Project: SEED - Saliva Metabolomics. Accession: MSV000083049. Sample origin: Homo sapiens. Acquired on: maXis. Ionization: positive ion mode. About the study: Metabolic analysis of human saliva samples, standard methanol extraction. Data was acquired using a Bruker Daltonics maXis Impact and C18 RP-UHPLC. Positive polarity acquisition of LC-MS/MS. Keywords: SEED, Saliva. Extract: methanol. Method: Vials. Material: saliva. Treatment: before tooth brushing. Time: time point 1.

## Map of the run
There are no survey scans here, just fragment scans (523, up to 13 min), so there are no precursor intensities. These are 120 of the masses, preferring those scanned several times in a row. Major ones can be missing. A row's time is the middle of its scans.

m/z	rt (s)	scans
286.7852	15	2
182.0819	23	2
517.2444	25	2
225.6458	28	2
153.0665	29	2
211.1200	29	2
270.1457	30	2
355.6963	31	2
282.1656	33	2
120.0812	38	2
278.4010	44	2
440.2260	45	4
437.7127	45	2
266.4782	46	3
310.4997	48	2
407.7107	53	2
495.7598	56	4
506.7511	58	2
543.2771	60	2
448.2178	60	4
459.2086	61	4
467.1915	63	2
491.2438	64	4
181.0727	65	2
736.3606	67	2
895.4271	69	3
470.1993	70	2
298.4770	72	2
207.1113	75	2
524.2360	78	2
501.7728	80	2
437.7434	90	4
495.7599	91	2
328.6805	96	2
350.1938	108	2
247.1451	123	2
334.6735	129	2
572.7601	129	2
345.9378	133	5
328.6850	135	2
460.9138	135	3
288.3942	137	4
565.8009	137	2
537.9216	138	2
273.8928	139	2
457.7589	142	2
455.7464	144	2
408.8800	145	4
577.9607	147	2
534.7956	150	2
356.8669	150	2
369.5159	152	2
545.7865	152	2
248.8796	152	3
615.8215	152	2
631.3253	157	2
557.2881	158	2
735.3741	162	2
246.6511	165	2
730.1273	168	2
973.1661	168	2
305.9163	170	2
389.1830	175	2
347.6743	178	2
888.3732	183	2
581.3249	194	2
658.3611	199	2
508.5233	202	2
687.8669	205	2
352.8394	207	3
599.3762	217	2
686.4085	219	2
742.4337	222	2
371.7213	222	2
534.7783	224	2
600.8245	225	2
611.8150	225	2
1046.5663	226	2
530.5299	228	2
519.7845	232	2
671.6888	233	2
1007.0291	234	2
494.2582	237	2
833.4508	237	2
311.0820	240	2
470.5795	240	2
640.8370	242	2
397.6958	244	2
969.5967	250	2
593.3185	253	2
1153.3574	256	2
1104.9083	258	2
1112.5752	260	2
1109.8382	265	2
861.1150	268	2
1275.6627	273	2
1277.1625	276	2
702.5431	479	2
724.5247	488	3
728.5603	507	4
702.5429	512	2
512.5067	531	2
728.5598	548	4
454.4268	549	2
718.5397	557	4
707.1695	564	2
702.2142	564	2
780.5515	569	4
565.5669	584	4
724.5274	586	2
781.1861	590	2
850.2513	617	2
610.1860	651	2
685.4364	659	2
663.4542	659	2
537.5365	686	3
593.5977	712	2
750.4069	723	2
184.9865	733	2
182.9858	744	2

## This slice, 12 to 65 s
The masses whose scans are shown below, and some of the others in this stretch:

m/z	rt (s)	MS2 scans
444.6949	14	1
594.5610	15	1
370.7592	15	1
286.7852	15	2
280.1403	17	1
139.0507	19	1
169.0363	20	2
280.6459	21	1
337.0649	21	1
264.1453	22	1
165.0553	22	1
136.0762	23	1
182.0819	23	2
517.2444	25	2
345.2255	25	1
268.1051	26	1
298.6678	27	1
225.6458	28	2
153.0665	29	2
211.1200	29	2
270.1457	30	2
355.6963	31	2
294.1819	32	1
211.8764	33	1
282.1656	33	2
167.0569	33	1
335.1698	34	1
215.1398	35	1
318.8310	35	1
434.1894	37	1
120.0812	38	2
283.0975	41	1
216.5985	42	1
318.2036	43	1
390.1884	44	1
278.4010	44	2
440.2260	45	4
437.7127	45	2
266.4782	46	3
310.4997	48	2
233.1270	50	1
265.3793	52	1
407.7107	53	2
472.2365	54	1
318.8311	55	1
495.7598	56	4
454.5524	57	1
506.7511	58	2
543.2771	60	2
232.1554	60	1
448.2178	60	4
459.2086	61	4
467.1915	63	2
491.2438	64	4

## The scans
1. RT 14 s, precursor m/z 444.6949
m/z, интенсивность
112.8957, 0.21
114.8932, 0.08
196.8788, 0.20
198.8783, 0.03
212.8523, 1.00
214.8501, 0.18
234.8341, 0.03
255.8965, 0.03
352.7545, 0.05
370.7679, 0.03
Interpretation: Likely inorganic or metal-containing ion. Estimated probability 0.80.

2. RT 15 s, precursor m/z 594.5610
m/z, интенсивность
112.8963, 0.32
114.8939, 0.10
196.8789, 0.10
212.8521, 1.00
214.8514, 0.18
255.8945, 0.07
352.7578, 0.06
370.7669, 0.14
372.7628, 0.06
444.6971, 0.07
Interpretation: Likely inorganic or metal-containing ion. Estimated probability 0.80.

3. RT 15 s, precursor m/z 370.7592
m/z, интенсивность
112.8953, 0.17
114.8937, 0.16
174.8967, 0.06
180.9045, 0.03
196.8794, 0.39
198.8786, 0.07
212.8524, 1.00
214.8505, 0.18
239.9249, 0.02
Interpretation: Likely inorganic or metal-containing ion. Estimated probability 0.80.

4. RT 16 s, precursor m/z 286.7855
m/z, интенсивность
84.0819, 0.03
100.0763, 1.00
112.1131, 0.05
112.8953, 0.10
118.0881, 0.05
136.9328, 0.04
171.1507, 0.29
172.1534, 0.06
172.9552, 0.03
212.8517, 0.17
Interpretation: Likely inorganic or metal-containing ion. This scan alone may not settle the call. Estimated probability 0.78.

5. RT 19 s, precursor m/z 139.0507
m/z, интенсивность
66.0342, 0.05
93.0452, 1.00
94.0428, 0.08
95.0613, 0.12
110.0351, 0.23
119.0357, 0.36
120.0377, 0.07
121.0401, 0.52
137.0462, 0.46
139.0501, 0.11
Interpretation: Likely Urocanic acid, O=C(O)C=Cc1cnc[nH]1 (C6H6N2O2, [M+H]+). Estimated probability 0.83.
Structure candidates for C6H6N2O2 [M+H]+, most likely first:
83% Urocanic acid, O=C(O)C=Cc1cnc[nH]1
6% 2-(1H-pyrimidin-6-ylidene)acetic acid, O=C(O)C=C1C=CN=CN1
11% none of these
Annotated peaks:
121.0401 C6H5N2O+
95.0613 C5H7N2+
93.0452 C5H5N2+
66.0342 C4H4N+

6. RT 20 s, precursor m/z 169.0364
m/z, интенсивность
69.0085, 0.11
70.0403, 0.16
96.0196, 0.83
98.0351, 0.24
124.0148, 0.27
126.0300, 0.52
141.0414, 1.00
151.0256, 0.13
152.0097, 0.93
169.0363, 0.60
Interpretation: [M+H]+, C5H4N4O3, O=c1[nH]c(=O)c2[nH]c(=O)[nH]c2[nH]1, Uric acid [level 2].
Annotated peaks:
169.0363 C5H5N4O3+ precursor
151.0256 C5H3N4O2+
141.0414 C4H5N4O2+
126.0300 C4H4N3O2+
124.0148 C4H2N3O2+
98.0351 C3H4N3O+
96.0196 C3H2N3O+
69.0085 C2HN2O+

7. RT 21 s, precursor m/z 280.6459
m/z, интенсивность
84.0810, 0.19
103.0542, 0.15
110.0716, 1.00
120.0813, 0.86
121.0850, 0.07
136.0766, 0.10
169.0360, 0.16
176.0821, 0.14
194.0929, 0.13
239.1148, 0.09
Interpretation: No confident formula. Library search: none.

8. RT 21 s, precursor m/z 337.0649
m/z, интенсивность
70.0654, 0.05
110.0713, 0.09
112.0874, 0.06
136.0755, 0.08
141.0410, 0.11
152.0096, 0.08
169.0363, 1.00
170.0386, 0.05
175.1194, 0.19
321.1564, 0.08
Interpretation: Appears at about the same time as scan 6, and together they fit one molecule, C5H4N4O3, as [M+H]+ there and [2M+H]+ here. That would make the ion C10H9N8O6+.
Annotated peaks:
169.0363 C5H5N4O3+
141.0410 C4H5N4O2+

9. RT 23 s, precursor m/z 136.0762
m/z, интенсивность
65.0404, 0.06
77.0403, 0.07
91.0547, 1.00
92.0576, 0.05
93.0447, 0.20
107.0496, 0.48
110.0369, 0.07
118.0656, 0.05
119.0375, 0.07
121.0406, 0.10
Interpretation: Ion formula C8H10NO+; adduct and structure open. Possibly formed in the source. Estimated probability 1.00.
Annotated peaks:
118.0656 C8H8N+
107.0496 C7H7O+
91.0547 C7H7+

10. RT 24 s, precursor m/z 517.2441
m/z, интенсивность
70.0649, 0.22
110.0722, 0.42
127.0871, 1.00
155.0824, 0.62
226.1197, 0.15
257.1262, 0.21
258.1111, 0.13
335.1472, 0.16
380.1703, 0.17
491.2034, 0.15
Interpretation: Small ions: 70.0649 C4H8N+. Possible markers: 70.0649 (proline immonium). No confident formula. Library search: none.

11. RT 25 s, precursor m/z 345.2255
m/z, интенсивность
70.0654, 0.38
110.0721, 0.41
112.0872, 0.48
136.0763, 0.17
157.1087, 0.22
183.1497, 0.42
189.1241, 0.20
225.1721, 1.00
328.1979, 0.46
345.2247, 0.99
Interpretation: Tentatively Arg-Leu-Gly, CC(C)CC(NC(=O)C(N)CCCN=C(N)N)C(=O)NCC(=O)O or a related isomer (C14H28N6O4, [M+H]+). Estimated probability 0.51.
Structure candidates for C14H28N6O4 [M+H]+, most likely first:
19% Arg-Leu-Gly, CC(C)CC(NC(=O)C(N)CCCN=C(N)N)C(=O)NCC(=O)O
8% Arg-Ile-Gly, CCC(C)C(NC(=O)C(N)CCCN=C(N)N)C(=O)NCC(=O)O
73% none of these
Annotated peaks:
345.2247 C14H29N6O4+ precursor
328.1979 C14H26N5O4+
225.1721 C11H21N4O+
189.1241 C8H17N2O3+
183.1497 C10H19N2O+
157.1087 C6H13N4O+
136.0763 C8H10NO+
112.0872 C5H10N3+
110.0721 C5H8N3+
70.0654 C4H8N+

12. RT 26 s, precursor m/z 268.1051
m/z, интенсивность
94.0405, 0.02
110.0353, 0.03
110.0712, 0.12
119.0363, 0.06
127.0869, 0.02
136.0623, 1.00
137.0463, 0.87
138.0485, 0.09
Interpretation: Likely Adenosine, Nc1ncnc2c1ncn2C1OC(CO)C(O)C1O (C10H13N5O4, [M+H]+). Estimated probability 0.81.
Structure candidates for C10H13N5O4 [M+H]+, most likely first:
81% Adenosine, Nc1ncnc2c1ncn2C1OC(CO)C(O)C1O
19% none of these
Annotated peaks:
137.0463 C5H5N4O+
136.0623 C5H6N5+ protonated adenine
119.0363 C5H3N4+
110.0712 C5H8N3+

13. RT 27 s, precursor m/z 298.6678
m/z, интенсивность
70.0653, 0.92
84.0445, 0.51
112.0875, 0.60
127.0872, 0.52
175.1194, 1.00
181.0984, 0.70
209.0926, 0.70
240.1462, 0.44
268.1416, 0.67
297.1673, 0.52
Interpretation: Small ions: 84.0445 C4H6NO+, 70.0653 C4H8N+. Possible markers: 84.0445 (glutamate or glutamine fragment), 70.0653 (proline immonium). No confident formula. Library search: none.

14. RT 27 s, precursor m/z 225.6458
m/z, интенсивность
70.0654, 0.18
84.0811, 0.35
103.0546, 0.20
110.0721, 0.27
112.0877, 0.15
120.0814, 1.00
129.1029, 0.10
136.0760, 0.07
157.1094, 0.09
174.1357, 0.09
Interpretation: No confident formula. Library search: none.

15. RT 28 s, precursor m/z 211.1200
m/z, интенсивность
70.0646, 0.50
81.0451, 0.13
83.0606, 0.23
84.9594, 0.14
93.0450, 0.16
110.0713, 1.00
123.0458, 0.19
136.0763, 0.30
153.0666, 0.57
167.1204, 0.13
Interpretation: Ion formula probably C9H15N4O2+. Estimated probability 0.56.
Structure candidates for C9H14N4O2 [M+H]+, most likely first:
15% CCC(=O)NC(Cc1cnc[nH]1)C(N)=O (in silico)
85% none of these
Annotated peaks:
153.0666 C7H9N2O2+
136.0763 C8H10NO+
110.0713 C5H8N3+
93.0450 C5H5N2+
83.0606 C4H7N2+
81.0451 C4H5N2+
70.0646 C4H8N+

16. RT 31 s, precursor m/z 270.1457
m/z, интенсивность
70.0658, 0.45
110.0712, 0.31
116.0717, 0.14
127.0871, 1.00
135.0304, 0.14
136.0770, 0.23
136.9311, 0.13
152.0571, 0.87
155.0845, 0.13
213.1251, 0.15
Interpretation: Tentatively Gly-Pro-Pro, NCC(=O)N1CCCC1C(=O)N1CCCC1C(=O)O or a related isomer (C12H19N3O4, [M+H]+). Estimated probability 0.67.
Annotated peaks:
213.1251 C10H17N2O3+
136.0770 C8H10NO+
127.0871 C6H11N2O+
116.0717 C5H10NO2+
110.0712 C5H8N3+
70.0658 C4H8N+

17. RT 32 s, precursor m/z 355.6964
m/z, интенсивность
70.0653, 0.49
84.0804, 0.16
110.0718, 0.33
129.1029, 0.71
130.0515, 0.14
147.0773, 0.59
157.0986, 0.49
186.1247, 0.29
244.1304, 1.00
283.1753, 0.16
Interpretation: Small ions: 129.1029 C6H13N2O+, 84.0804 C5H10N+, 70.0653 C4H8N+. Possible markers: 84.0804 (lysine or pipecolate immonium), 70.0653 (proline immonium). No confident formula. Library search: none.

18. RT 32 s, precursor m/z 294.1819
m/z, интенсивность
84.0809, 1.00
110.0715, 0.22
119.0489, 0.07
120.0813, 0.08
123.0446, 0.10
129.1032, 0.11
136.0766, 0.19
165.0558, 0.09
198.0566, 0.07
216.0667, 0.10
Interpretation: Tentatively Lysylphenylalanine, NCCCCC(N)C(=O)NC(Cc1ccccc1)C(=O)O or a related isomer (C15H23N3O3, [M+H]+). Estimated probability 0.55.
Annotated peaks:
165.0558 C9H9O3+
136.0766 C8H10NO+
129.1032 C6H13N2O+
123.0446 C7H7O2+
120.0813 C8H10N+
119.0489 C8H7O+
110.0715 C5H8N3+
84.0809 C5H10N+

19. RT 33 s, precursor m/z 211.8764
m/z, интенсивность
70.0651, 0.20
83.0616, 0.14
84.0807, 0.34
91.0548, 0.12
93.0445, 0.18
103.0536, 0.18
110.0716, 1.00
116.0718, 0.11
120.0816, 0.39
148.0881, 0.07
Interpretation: No confident formula. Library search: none.

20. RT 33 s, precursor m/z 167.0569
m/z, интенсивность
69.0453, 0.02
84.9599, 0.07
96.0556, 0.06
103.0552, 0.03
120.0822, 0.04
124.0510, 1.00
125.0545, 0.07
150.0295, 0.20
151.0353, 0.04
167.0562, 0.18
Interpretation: Likely formula C6H6N4O2 ([M+H]+, ion C6H7N4O2+). Estimated probability 0.98. Likely class: Imidazopyrimidines.
Structure candidates for C6H6N4O2 [M+H]+, most likely first:
48% 7-methylxanthine, Cn1cnc2nc(O)nc(O)c21
7% 3-Methylxanthine, Cn1c(=O)[nH]c(=O)c2[nH]cnc21
4% 9-Methylxanthine, Cn1cnc2c(=O)[nH]c(=O)[nH]c21
41% none of these
Annotated peaks:
167.0562 C6H7N4O2+ precursor
150.0295 C6H4N3O2+
124.0510 C5H6N3O+
96.0556 C4H6N3+

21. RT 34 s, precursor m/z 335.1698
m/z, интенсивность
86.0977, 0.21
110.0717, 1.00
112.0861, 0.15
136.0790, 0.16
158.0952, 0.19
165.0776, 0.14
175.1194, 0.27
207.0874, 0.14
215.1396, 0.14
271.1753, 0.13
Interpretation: No confident formula. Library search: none.

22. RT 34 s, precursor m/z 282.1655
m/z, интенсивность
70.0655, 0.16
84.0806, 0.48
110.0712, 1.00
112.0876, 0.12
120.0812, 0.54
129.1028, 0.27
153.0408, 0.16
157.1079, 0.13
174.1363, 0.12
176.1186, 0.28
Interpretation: Small ions: 129.1028 C6H13N2O+, 120.0812 C8H10N+, 84.0806 C5H10N+, 70.0655 C4H8N+. Possible markers: 120.0812 (phenylalanine immonium), 84.0806 (lysine or pipecolate immonium), 70.0655 (proline immonium). No confident formula. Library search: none.

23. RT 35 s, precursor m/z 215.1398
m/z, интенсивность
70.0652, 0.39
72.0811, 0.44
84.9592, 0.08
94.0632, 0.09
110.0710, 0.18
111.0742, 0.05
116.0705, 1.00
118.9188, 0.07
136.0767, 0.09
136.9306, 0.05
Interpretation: Likely Valylproline, CC(C)C(N)C(=O)N1CCCC1C(=O)O or a close isomer (C10H18N2O3, [M+H]+). Estimated probability 0.74.
Annotated peaks:
136.0767 C8H10NO+
116.0705 C5H10NO2+
72.0811 C4H10N+
70.0652 C4H8N+

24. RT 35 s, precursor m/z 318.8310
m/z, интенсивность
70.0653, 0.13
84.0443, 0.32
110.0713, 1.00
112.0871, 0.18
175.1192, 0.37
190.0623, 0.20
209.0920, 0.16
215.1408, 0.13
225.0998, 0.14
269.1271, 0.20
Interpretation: Small ions: 112.0871 C5H10N3+, 110.0713 C5H8N3+, 84.0443 C4H6NO+, 70.0653 C4H8N+. Possible markers: 110.0713 (histidine immonium), 84.0443 (glutamate or glutamine fragment). No confident formula. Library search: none.

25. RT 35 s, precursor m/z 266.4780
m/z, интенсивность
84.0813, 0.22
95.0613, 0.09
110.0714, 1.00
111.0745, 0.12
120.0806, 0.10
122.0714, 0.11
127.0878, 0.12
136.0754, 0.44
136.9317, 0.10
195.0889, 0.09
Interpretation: No confident formula. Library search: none.

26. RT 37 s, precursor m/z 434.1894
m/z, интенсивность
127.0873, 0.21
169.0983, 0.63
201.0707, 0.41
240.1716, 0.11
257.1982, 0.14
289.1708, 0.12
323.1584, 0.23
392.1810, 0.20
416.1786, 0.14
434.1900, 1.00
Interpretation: Likely formula C17H31N5O4S2 ([M+H]+, ion C17H32N5O4S2+). Estimated probability 0.84. Likely class: Carboxylic acids and derivatives.
Annotated peaks:
434.1900 C17H32N5O4S2+ precursor
416.1786 C17H30N5O3S2+
392.1810 C15H30N5O3S2+
323.1584 C12H27N4O2S2+
289.1708 C12H25N4O2S+
257.1982 C12H25N4O2+
240.1716 C12H22N3O2+
169.0983 C8H13N2O2+
127.0873 C6H11N2O+

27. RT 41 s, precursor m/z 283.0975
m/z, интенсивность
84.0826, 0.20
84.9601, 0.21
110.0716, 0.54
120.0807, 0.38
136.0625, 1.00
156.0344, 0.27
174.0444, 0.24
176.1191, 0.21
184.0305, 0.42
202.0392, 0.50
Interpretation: Likely calcium adduct ion: CaC11H19N2O4+. This scan alone may not settle the call. Estimated probability 0.76.

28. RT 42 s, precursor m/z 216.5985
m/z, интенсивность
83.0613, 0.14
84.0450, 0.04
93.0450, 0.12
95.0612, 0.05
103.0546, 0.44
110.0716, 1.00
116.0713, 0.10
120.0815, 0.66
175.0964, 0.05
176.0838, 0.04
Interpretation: No confident formula. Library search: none.

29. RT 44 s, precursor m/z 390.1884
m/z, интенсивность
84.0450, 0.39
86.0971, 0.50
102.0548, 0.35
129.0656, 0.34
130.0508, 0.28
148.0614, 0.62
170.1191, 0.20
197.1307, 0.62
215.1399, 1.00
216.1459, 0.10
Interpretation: Tentatively Glu-Leu-Glu, CC(C)CC(NC(=O)C(N)CCC(=O)O)C(=O)NC(CCC(=O)O)C(=O)O or a related isomer (C16H27N3O8, [M+H]+). Estimated probability 0.62.
Annotated peaks:
215.1399 C10H19N2O3+
148.0614 C5H10NO4+
130.0508 C5H8NO3+
129.0656 C5H9N2O2+
102.0548 C4H8NO2+
86.0971 C5H12N+
84.0450 C4H6NO+

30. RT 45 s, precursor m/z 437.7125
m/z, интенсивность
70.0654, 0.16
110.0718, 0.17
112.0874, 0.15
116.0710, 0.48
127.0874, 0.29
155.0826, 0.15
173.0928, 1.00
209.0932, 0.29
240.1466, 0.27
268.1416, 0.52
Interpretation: Small ions: 127.0874 C6H11N2O+, 116.0710 C5H10NO2+, 70.0654 C4H8N+. Possible markers: 70.0654 (proline immonium). No confident formula. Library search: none.

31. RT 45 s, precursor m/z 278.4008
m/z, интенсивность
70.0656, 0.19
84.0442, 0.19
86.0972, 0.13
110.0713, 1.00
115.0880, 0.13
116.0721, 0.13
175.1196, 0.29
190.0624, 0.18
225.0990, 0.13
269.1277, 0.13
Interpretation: Small ions: 70.0656 C4H8N+. Possible markers: 70.0656 (proline immonium). No confident formula. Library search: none.

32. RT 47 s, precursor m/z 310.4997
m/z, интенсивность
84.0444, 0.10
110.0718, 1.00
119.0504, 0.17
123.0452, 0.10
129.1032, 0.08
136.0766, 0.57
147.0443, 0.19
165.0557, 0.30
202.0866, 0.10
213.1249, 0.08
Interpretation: Small ions: 84.0444 C4H6NO+. No confident formula. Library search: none.

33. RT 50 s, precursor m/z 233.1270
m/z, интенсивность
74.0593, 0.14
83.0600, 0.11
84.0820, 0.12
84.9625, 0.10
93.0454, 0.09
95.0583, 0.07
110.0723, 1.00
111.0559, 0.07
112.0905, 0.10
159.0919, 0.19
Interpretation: Small ions: 159.0919 C10H11N2+, 111.0559 C5H7N2O+, 93.0454 C5H5N2+, 83.0600 C4H7N2+. Possible markers: 159.0919 (tryptophan immonium). No confident formula. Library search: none.

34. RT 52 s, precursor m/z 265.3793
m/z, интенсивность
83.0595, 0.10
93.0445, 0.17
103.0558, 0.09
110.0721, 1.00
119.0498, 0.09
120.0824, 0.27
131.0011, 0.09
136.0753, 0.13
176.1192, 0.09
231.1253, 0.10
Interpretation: No confident formula. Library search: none.

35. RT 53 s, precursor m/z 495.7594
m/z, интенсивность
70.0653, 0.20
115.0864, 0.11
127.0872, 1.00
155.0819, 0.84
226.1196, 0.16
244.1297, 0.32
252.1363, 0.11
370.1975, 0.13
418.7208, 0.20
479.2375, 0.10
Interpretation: Small ions: 127.0872 C6H11N2O+, 115.0864 C5H11N2O+, 70.0653 C4H8N+. Possible markers: 70.0653 (proline immonium). No confident formula. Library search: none.

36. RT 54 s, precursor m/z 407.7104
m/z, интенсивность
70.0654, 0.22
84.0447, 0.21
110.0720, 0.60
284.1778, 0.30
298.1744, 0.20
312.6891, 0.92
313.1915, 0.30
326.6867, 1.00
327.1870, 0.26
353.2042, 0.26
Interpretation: Small ions: 84.0447 C4H6NO+, 70.0654 C4H8N+. Possible markers: 84.0447 (glutamate or glutamine fragment), 70.0654 (proline immonium). No confident formula. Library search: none.

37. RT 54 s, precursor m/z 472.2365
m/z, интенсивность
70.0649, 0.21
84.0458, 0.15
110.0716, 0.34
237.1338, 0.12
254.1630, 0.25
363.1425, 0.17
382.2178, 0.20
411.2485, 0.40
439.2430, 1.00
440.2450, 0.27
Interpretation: Small ions: 70.0649 C4H8N+. Possible markers: 70.0649 (proline immonium). No confident formula. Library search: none.

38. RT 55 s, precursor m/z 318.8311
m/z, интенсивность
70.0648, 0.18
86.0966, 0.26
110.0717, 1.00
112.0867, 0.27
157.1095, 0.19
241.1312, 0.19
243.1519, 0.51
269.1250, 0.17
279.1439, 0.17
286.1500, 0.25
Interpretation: Small ions: 112.0867 C5H10N3+, 86.0966 C5H12N+, 70.0648 C4H8N+. Possible markers: 86.0966 (leucine or isoleucine immonium), 70.0648 (proline immonium). No confident formula. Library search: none.

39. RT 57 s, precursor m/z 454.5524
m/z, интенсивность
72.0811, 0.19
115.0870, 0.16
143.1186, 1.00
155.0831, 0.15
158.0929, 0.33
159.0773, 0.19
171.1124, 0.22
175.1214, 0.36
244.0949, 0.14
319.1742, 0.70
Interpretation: Small ions: 143.1186 C7H15N2O+, 115.0870 C5H11N2O+, 72.0811 C4H10N+. No confident formula. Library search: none.

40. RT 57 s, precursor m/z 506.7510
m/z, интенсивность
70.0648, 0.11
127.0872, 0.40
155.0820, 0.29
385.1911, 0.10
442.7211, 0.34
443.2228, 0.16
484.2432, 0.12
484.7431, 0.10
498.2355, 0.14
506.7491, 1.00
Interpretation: Small ions: 127.0872 C6H11N2O+, 70.0648 C4H8N+. Possible markers: 70.0648 (proline immonium). No confident formula. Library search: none.

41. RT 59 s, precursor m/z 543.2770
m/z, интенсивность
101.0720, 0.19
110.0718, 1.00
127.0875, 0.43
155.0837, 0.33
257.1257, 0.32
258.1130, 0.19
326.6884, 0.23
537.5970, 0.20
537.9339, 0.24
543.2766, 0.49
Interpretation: Small ions: 127.0875 C6H11N2O+, 101.0720 C4H9N2O+. No confident formula. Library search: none.

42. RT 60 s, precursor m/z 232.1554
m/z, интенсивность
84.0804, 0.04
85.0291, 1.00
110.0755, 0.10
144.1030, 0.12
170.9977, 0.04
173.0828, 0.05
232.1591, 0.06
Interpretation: [M+H]+ of CAR 4:0, C11H21NO4 (rule-based lipid annotation).
Annotated peaks:
144.1030 C7H14NO2+
85.0291 C4H5O2+
84.0804 C5H10N+

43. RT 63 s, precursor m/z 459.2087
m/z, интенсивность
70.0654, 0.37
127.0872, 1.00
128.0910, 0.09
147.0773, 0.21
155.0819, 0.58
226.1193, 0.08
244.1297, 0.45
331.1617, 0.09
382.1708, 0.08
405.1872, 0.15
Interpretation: Small ions: 127.0872 C6H11N2O+, 70.0654 C4H8N+. Possible markers: 70.0654 (proline immonium). No confident formula. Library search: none.

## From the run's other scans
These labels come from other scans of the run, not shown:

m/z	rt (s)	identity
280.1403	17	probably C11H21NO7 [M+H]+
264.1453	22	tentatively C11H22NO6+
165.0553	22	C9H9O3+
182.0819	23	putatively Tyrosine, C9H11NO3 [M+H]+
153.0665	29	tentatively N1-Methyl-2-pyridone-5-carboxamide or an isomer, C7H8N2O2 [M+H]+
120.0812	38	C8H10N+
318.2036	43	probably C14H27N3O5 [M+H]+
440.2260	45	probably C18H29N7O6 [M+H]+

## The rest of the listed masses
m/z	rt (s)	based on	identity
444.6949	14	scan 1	probably an inorganic or metal-containing ion
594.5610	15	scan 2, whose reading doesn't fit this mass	unassigned
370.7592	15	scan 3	probably an inorganic or metal-containing ion
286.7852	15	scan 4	probably an inorganic or metal-containing ion
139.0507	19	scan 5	likely Urocanic acid, C6H6N2O2 [M+H]+
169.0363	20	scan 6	putatively Uric acid, C5H4N4O3 [M+H]+
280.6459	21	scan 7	unassigned
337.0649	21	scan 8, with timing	probably [2M+H]+ of the molecule that gives 169.0363 (putatively Uric acid)
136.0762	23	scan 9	C8H10NO+
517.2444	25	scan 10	unassigned
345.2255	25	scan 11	tentatively Arg-Leu-Gly or an isomer, C14H28N6O4 [M+H]+
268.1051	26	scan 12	likely Adenosine, C10H13N5O4 [M+H]+
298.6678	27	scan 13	unassigned
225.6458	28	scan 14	unassigned
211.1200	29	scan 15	tentatively C9H15N4O2+
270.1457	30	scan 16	tentatively Gly-Pro-Pro or an isomer, C12H19N3O4 [M+H]+
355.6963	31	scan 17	unassigned
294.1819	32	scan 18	tentatively Lysylphenylalanine or an isomer, C15H23N3O3 [M+H]+
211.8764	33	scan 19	unassigned
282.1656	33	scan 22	unassigned
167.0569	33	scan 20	probably C6H6N4O2 [M+H]+
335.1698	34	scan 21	unassigned
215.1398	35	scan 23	likely Valylproline or an isomer, C10H18N2O3 [M+H]+
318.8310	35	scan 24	unassigned
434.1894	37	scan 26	probably C17H31N5O4S2 [M+H]+
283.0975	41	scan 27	probably a calcium adduct ion
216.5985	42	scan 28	unassigned
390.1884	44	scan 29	tentatively Glu-Leu-Glu or an isomer, C16H27N3O8 [M+H]+
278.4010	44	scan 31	unassigned
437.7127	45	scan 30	unassigned
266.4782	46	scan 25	unassigned
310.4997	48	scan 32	unassigned
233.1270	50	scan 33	unassigned
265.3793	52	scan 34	unassigned
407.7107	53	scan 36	unassigned
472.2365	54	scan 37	unassigned
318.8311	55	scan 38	unassigned
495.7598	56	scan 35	unassigned
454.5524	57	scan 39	unassigned
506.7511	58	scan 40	unassigned
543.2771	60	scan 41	unassigned
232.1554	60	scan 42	CAR 4:0, C11H21NO4 [M+H]+
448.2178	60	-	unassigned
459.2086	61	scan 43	unassigned
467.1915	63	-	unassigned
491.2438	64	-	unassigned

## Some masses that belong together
- At 20 s, 2 masses probably come from one molecule, putatively Uric acid (C5H4N4O3): 169.0363 [M+H]+ and 337.0649 [2M+H]+.